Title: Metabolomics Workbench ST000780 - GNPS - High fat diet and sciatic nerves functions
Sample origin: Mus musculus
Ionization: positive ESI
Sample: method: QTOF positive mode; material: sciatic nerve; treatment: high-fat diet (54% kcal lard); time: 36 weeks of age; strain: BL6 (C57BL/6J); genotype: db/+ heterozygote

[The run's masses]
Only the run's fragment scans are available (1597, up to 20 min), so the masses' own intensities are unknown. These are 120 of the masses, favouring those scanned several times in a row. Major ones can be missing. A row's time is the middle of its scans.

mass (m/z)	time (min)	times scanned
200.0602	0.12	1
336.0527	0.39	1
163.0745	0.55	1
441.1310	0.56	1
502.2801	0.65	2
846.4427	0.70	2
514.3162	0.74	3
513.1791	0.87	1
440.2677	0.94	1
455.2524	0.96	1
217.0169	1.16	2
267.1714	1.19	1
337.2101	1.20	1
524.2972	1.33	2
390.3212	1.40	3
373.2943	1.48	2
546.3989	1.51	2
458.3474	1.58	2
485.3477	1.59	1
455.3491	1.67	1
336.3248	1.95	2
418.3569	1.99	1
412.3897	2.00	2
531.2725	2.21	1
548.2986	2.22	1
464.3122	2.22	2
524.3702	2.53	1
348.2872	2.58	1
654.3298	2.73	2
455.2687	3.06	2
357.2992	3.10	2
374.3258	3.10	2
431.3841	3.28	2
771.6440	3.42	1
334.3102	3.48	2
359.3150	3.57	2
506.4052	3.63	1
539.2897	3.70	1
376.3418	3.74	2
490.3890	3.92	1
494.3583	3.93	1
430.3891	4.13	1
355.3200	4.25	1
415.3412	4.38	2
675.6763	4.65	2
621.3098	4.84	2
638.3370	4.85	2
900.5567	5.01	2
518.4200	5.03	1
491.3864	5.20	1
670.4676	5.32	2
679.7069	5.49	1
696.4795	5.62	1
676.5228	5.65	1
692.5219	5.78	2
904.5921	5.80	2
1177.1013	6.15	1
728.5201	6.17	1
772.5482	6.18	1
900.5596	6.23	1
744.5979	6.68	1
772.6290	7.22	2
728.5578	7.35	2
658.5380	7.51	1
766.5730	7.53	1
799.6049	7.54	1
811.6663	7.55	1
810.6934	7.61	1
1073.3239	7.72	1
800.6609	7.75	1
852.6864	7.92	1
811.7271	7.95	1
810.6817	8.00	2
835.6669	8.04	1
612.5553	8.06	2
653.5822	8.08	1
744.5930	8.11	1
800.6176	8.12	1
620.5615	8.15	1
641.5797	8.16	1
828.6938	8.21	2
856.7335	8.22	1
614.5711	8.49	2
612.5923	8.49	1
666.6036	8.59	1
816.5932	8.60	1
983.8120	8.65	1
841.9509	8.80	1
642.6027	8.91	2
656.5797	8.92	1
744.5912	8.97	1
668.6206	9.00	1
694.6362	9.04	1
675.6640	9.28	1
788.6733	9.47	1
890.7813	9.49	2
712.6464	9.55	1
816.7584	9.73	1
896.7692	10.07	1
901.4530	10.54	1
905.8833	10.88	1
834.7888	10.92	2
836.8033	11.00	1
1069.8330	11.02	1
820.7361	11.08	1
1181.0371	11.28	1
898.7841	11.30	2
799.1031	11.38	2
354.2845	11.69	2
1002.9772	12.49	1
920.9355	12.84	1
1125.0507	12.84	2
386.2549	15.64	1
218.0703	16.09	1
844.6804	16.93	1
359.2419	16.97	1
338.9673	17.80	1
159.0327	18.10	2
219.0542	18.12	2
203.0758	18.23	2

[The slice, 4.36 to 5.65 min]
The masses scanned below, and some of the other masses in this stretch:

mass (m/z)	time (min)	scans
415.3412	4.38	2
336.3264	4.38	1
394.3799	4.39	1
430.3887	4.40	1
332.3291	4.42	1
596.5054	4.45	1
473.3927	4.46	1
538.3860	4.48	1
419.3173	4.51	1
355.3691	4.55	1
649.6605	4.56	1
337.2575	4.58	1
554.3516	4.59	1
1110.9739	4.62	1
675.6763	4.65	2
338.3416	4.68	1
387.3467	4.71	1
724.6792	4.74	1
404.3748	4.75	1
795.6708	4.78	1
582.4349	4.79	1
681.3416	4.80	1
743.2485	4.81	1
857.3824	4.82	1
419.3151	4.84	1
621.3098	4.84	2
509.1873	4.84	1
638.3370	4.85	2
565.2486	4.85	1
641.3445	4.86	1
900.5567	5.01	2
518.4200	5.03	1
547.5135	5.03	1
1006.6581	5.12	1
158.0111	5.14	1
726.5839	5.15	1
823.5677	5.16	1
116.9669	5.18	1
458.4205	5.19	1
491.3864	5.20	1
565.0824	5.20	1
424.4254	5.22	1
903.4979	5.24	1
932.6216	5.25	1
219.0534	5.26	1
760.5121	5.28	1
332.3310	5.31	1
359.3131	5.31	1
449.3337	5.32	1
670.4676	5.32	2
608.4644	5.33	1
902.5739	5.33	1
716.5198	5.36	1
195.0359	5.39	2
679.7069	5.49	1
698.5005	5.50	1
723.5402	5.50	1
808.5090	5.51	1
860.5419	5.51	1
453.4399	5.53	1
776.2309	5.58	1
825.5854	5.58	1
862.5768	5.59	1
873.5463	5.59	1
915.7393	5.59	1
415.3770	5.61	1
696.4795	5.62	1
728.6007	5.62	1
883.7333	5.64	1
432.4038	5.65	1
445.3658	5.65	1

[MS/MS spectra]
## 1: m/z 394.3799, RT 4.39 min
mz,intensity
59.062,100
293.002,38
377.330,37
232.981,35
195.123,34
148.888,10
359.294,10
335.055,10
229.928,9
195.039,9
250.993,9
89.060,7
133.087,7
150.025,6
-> Low-mass fragments fit 133.087 C6H13O3+, 89.060 C4H9O2+. No confident formula. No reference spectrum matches.

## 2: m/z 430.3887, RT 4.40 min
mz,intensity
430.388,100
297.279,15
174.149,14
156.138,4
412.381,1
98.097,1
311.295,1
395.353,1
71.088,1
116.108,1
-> Likely formula C25H51NO4 ([M+H]+, ion C25H52NO4+). Class: Fatty Acyls.
Possible structures for C25H51NO4 [M+H]+ (probability): CCCCCCCCCCCCCCCC(=O)OC(C)CN(CC(C)O)CC(C)O (in silico): 0.17 | something else: 0.83
Annotated peaks: 98.097 C6H12N+ | 156.138 C9H18NO+ | 174.149 C9H20NO2+ | 297.279 C19H37O2+ (loss of C6H15NO2) | 311.295 C20H39O2+ (loss of C5H13NO2) | 395.353 C25H47O3+ (loss of H2O + NH3) | 412.381 C25H50NO3+ (loss of H2O) | 430.388 precursor

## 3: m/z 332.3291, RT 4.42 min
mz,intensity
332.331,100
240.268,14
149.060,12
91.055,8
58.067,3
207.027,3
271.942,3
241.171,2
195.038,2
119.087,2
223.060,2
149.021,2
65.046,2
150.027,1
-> The ion is C23H42N+. This scan alone may not settle the call.

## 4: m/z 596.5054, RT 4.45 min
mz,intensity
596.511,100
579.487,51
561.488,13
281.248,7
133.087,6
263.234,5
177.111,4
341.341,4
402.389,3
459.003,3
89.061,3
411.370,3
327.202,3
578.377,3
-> Low-mass fragments fit 133.087 C6H13O3+, 89.061 C4H9O2+. No confident formula. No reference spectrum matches.

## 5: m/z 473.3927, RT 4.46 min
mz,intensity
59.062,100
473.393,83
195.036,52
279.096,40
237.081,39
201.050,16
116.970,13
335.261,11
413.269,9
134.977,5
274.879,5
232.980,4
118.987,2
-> Best ion formula, uncertain: C26H53N2O5+. This ion alone may not settle the call. Much of the strong signal is not assigned to this ion.

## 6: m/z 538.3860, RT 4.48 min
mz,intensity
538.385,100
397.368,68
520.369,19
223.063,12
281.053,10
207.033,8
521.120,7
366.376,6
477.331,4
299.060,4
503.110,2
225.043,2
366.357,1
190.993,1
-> [M+H]+ of LPE 22:0, C27H56NO7P (rule-based lipid annotation). The spectrum gives chain length, not branching or attachment site.
Annotated peaks: 366.376 C24H48NO+ (loss of C3H9O6P) | 397.368 C25H49O3+ (loss of C2H8NO4P) | 538.385 precursor

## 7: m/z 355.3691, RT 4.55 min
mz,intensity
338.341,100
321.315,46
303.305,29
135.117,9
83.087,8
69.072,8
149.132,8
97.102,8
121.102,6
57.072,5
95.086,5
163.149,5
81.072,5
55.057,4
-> Best ion formula, uncertain: C22H47N2O+.
Annotated peaks: 95.086 C7H11+ | 97.102 C7H13+ | 121.102 C9H13+ | 135.117 C10H15+ | 149.132 C11H17+ | 163.149 C12H19+ | 338.341 C22H44NO+ (loss of NH3)

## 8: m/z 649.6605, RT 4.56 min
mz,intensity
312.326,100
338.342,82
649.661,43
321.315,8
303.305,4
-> Best ion formula, uncertain: C42H85N2O2+.
Annotated peaks: 312.326 C20H42NO+ | 321.315 C22H41O+ | 338.342 C22H44NO+ | 649.661 precursor

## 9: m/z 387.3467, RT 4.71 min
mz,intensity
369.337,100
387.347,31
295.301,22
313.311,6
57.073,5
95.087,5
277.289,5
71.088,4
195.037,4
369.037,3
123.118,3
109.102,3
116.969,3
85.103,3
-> Tentatively the lipid MG 20:0 (C23H46O4, [M+H]+).
Annotated peaks: 277.289 C20H37+ | 295.301 C20H39O+ (loss of C3H8O3) | 313.311 C20H41O2+ (loss of C3H6O2) | 369.337 C23H45O3+ (loss of H2O) | 387.347 precursor

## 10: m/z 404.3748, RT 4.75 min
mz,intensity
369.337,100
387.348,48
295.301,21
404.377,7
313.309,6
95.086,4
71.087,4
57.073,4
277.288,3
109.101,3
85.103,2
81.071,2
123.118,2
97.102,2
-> Elutes with scan 9, and the two masses fit one molecule, C23H46O4, as [M+H]+ there and [M+NH4]+ here. Tentatively the lipid MG 20:0 (C23H46O4, [M+NH4]+).
Annotated peaks: 295.301 C20H39O+ | 369.337 C23H45O3+ (loss of H2O + NH3) | 387.348 C23H47O4+ (loss of NH3) | 404.377 precursor

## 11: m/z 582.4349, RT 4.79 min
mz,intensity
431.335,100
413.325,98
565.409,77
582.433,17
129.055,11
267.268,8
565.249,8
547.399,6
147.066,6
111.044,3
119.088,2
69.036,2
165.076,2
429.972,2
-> Best ion formula, uncertain: C33H60NO7+.
Annotated peaks: 129.055 C6H9O3+ | 147.066 C6H11O4+ | 267.268 C18H35O+ | 413.325 C24H45O5+ (loss of C9H15NO2) | 547.399 C33H55O6+ (loss of H2O + NH3) | 565.409 C33H57O7+ (loss of NH3) | 582.433 precursor

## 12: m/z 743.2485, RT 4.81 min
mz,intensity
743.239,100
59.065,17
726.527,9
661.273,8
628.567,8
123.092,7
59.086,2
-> Low-mass fragments fit 123.092 C7H11N2+, 59.086 C4H11+. No confident formula. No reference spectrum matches.

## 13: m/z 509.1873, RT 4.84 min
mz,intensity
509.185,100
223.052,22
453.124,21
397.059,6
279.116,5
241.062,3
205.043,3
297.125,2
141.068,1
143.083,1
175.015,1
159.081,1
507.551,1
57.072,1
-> Reads as metal adduct ion.

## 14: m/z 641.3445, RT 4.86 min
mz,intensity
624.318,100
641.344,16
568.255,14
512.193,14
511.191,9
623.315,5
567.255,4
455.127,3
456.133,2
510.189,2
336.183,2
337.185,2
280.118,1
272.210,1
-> Losses from the precursor: NH3 to 624.318. Formula candidates: C39H46N4NaO3+, score 0.16; C39H44F3N4O+, score 0.11. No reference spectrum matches.

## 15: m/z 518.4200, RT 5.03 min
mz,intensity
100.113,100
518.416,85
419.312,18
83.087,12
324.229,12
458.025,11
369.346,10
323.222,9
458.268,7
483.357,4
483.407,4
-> Low-mass fragments fit 100.113 C6H14N+. Formula candidates: C32H56NO4+, score 0.39. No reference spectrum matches.

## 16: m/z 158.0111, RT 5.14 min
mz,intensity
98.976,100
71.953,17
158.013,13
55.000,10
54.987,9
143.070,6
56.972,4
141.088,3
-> Reads as inorganic or metal-containing ion.

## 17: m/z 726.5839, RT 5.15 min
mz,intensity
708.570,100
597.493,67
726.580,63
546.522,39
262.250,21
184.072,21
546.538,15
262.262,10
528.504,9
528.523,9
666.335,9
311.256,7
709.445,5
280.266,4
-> The ion is C42H80NO8+. This scan alone may not settle the call.

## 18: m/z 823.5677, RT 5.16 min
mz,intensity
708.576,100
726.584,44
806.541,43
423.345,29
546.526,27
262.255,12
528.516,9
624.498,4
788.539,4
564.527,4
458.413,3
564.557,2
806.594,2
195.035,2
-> Tentatively the lipid SHexCer 36:2;O2 (C42H79NO11S, [M+NH4]+).
Annotated peaks: 262.255 C18H32N+ | 423.345 C21H47N2O6+ | 546.526 C36H68NO2+ | 624.498 C40H66NO4+

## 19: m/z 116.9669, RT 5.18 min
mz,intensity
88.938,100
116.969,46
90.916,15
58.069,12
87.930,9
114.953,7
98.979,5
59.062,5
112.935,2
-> Reads as inorganic or metal-containing ion.

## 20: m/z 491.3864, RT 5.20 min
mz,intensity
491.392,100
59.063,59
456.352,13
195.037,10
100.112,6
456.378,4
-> Losses from the precursor: H2O + NH3 to 456.352. Low-mass fragments fit 100.112 C6H14N+. No confident formula. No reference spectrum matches.

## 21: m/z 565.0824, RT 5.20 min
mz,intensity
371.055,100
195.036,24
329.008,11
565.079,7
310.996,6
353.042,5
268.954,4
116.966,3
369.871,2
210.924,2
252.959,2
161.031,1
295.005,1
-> Formula candidates: C16H27N2O16P2+, score 0.11. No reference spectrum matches.

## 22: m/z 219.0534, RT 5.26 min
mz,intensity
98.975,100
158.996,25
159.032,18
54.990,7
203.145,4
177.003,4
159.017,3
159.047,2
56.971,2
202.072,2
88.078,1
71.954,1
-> Reads as metal adduct ion.

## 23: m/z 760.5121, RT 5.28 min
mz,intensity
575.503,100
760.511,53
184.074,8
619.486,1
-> Best ion formula, uncertain: C40H75NO10P+. Class: Glycerophospholipids.
Annotated peaks: 184.074 C5H15NO4P+ | 575.503 C37H67O4+ (loss of C3H8NO6P) | 760.511 precursor

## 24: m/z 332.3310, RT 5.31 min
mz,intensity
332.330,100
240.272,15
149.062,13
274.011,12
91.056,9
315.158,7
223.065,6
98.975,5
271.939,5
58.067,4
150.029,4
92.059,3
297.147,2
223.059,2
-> Best ion formula, uncertain: C23H42N+.

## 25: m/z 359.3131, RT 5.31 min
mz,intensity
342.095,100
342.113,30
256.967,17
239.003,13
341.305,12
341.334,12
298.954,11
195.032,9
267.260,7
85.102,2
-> Best ion formula, uncertain: C21H43O4+. This scan alone may not settle the call. Much of the strong signal is not assigned to this ion.

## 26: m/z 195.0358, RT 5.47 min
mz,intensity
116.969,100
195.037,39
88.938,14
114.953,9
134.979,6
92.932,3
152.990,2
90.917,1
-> Reads as inorganic or metal-containing ion.

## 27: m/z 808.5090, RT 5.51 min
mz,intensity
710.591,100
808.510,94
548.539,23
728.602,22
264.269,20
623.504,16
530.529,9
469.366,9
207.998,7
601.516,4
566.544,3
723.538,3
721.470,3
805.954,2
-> Best ion formula, uncertain: C42H76NNaO10P+.

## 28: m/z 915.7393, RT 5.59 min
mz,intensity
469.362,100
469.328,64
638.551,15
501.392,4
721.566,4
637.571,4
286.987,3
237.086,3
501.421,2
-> Best ion formula, uncertain: C58H100NaO6+.

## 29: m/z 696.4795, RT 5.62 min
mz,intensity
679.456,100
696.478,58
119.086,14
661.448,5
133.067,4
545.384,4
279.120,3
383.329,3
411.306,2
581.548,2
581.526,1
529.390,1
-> Losses from the precursor: NH3 to 679.456. Low-mass fragments fit 119.086 C9H11+. No confident formula. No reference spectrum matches.

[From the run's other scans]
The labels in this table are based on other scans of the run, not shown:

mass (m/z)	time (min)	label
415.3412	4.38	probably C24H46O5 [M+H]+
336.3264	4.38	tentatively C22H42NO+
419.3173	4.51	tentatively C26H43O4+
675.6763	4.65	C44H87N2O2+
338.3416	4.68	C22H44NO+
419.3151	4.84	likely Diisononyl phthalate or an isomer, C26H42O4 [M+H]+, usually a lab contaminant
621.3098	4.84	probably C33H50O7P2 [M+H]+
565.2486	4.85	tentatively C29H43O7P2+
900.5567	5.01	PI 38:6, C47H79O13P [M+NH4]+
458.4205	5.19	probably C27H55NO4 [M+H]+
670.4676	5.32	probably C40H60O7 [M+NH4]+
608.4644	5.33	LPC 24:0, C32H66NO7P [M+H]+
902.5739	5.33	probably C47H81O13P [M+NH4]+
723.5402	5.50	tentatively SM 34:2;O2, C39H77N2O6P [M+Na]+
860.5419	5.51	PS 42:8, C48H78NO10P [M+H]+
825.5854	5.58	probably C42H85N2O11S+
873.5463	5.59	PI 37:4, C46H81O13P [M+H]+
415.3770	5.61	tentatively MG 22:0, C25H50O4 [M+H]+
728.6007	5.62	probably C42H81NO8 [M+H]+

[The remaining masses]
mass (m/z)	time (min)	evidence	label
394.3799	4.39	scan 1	unknown
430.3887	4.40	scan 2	probably C25H51NO4 [M+H]+
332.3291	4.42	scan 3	probably C23H42N+
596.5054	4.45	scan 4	unknown
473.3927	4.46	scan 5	tentatively C26H53N2O5+ (the spectrum may be mixed)
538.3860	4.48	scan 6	LPE 22:0, C27H56NO7P [M+H]+
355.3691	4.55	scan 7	tentatively C22H47N2O+
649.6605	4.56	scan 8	tentatively C42H85N2O2+
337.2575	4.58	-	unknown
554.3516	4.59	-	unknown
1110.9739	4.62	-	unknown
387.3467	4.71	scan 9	tentatively MG 20:0, C23H46O4 [M+H]+
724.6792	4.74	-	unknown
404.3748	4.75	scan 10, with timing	probably [M+NH4]+ of the molecule that gives 387.3467 (tentatively MG 20:0)
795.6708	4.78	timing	probably [2M+Na]+ of the molecule that gives 387.3467 (tentatively MG 20:0)
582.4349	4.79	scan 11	tentatively C33H60NO7+
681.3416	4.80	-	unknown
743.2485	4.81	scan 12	unknown
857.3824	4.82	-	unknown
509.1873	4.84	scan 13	probably a metal adduct ion
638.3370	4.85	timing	probably [M+NH4]+ of the molecule that gives 621.3098 (C33H50O7P2)
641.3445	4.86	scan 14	unknown
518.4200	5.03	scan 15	unknown
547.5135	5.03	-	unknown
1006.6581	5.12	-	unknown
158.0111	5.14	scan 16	probably an inorganic or metal-containing ion
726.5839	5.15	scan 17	probably C42H80NO8+
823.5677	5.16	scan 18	tentatively SHexCer 36:2;O2, C42H79NO11S [M+NH4]+
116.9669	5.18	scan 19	probably an inorganic or metal-containing ion
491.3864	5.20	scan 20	unknown
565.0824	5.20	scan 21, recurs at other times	unknown (perhaps background, or a peak's tail)
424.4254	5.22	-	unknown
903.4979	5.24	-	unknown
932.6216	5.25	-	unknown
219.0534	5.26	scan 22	probably a metal adduct ion
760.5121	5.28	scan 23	tentatively C40H75NO10P+
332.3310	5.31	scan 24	tentatively C23H42N+
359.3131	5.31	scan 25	tentatively C21H43O4+ (the spectrum may be mixed)
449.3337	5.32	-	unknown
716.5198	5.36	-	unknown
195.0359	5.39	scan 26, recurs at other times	probably an inorganic or metal-containing ion (perhaps background, or a peak's tail)
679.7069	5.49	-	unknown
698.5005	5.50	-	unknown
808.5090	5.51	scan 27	tentatively C42H76NNaO10P+
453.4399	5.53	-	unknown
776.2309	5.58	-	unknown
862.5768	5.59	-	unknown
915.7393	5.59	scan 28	tentatively C58H100NaO6+
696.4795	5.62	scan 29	unknown
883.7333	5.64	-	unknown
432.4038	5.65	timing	probably [M+NH4]+ of the molecule that gives 415.3770 (tentatively MG 22:0)
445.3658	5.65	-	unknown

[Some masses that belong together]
- At 4.71 min, 3 masses probably come from one molecule, tentatively MG 20:0 (C23H46O4): 387.3467 [M+H]+, 404.3748 [M+NH4]+ and 795.6708 [2M+Na]+.
- At 4.84 min, 2 masses probably come from one molecule, C33H50O7P2: 621.3098 [M+H]+ and 638.3370 [M+NH4]+.
- At 5.61 min, 2 masses probably come from one molecule, tentatively MG 22:0 (C25H50O4): 415.3770 [M+H]+ and 432.4038 [M+NH4]+.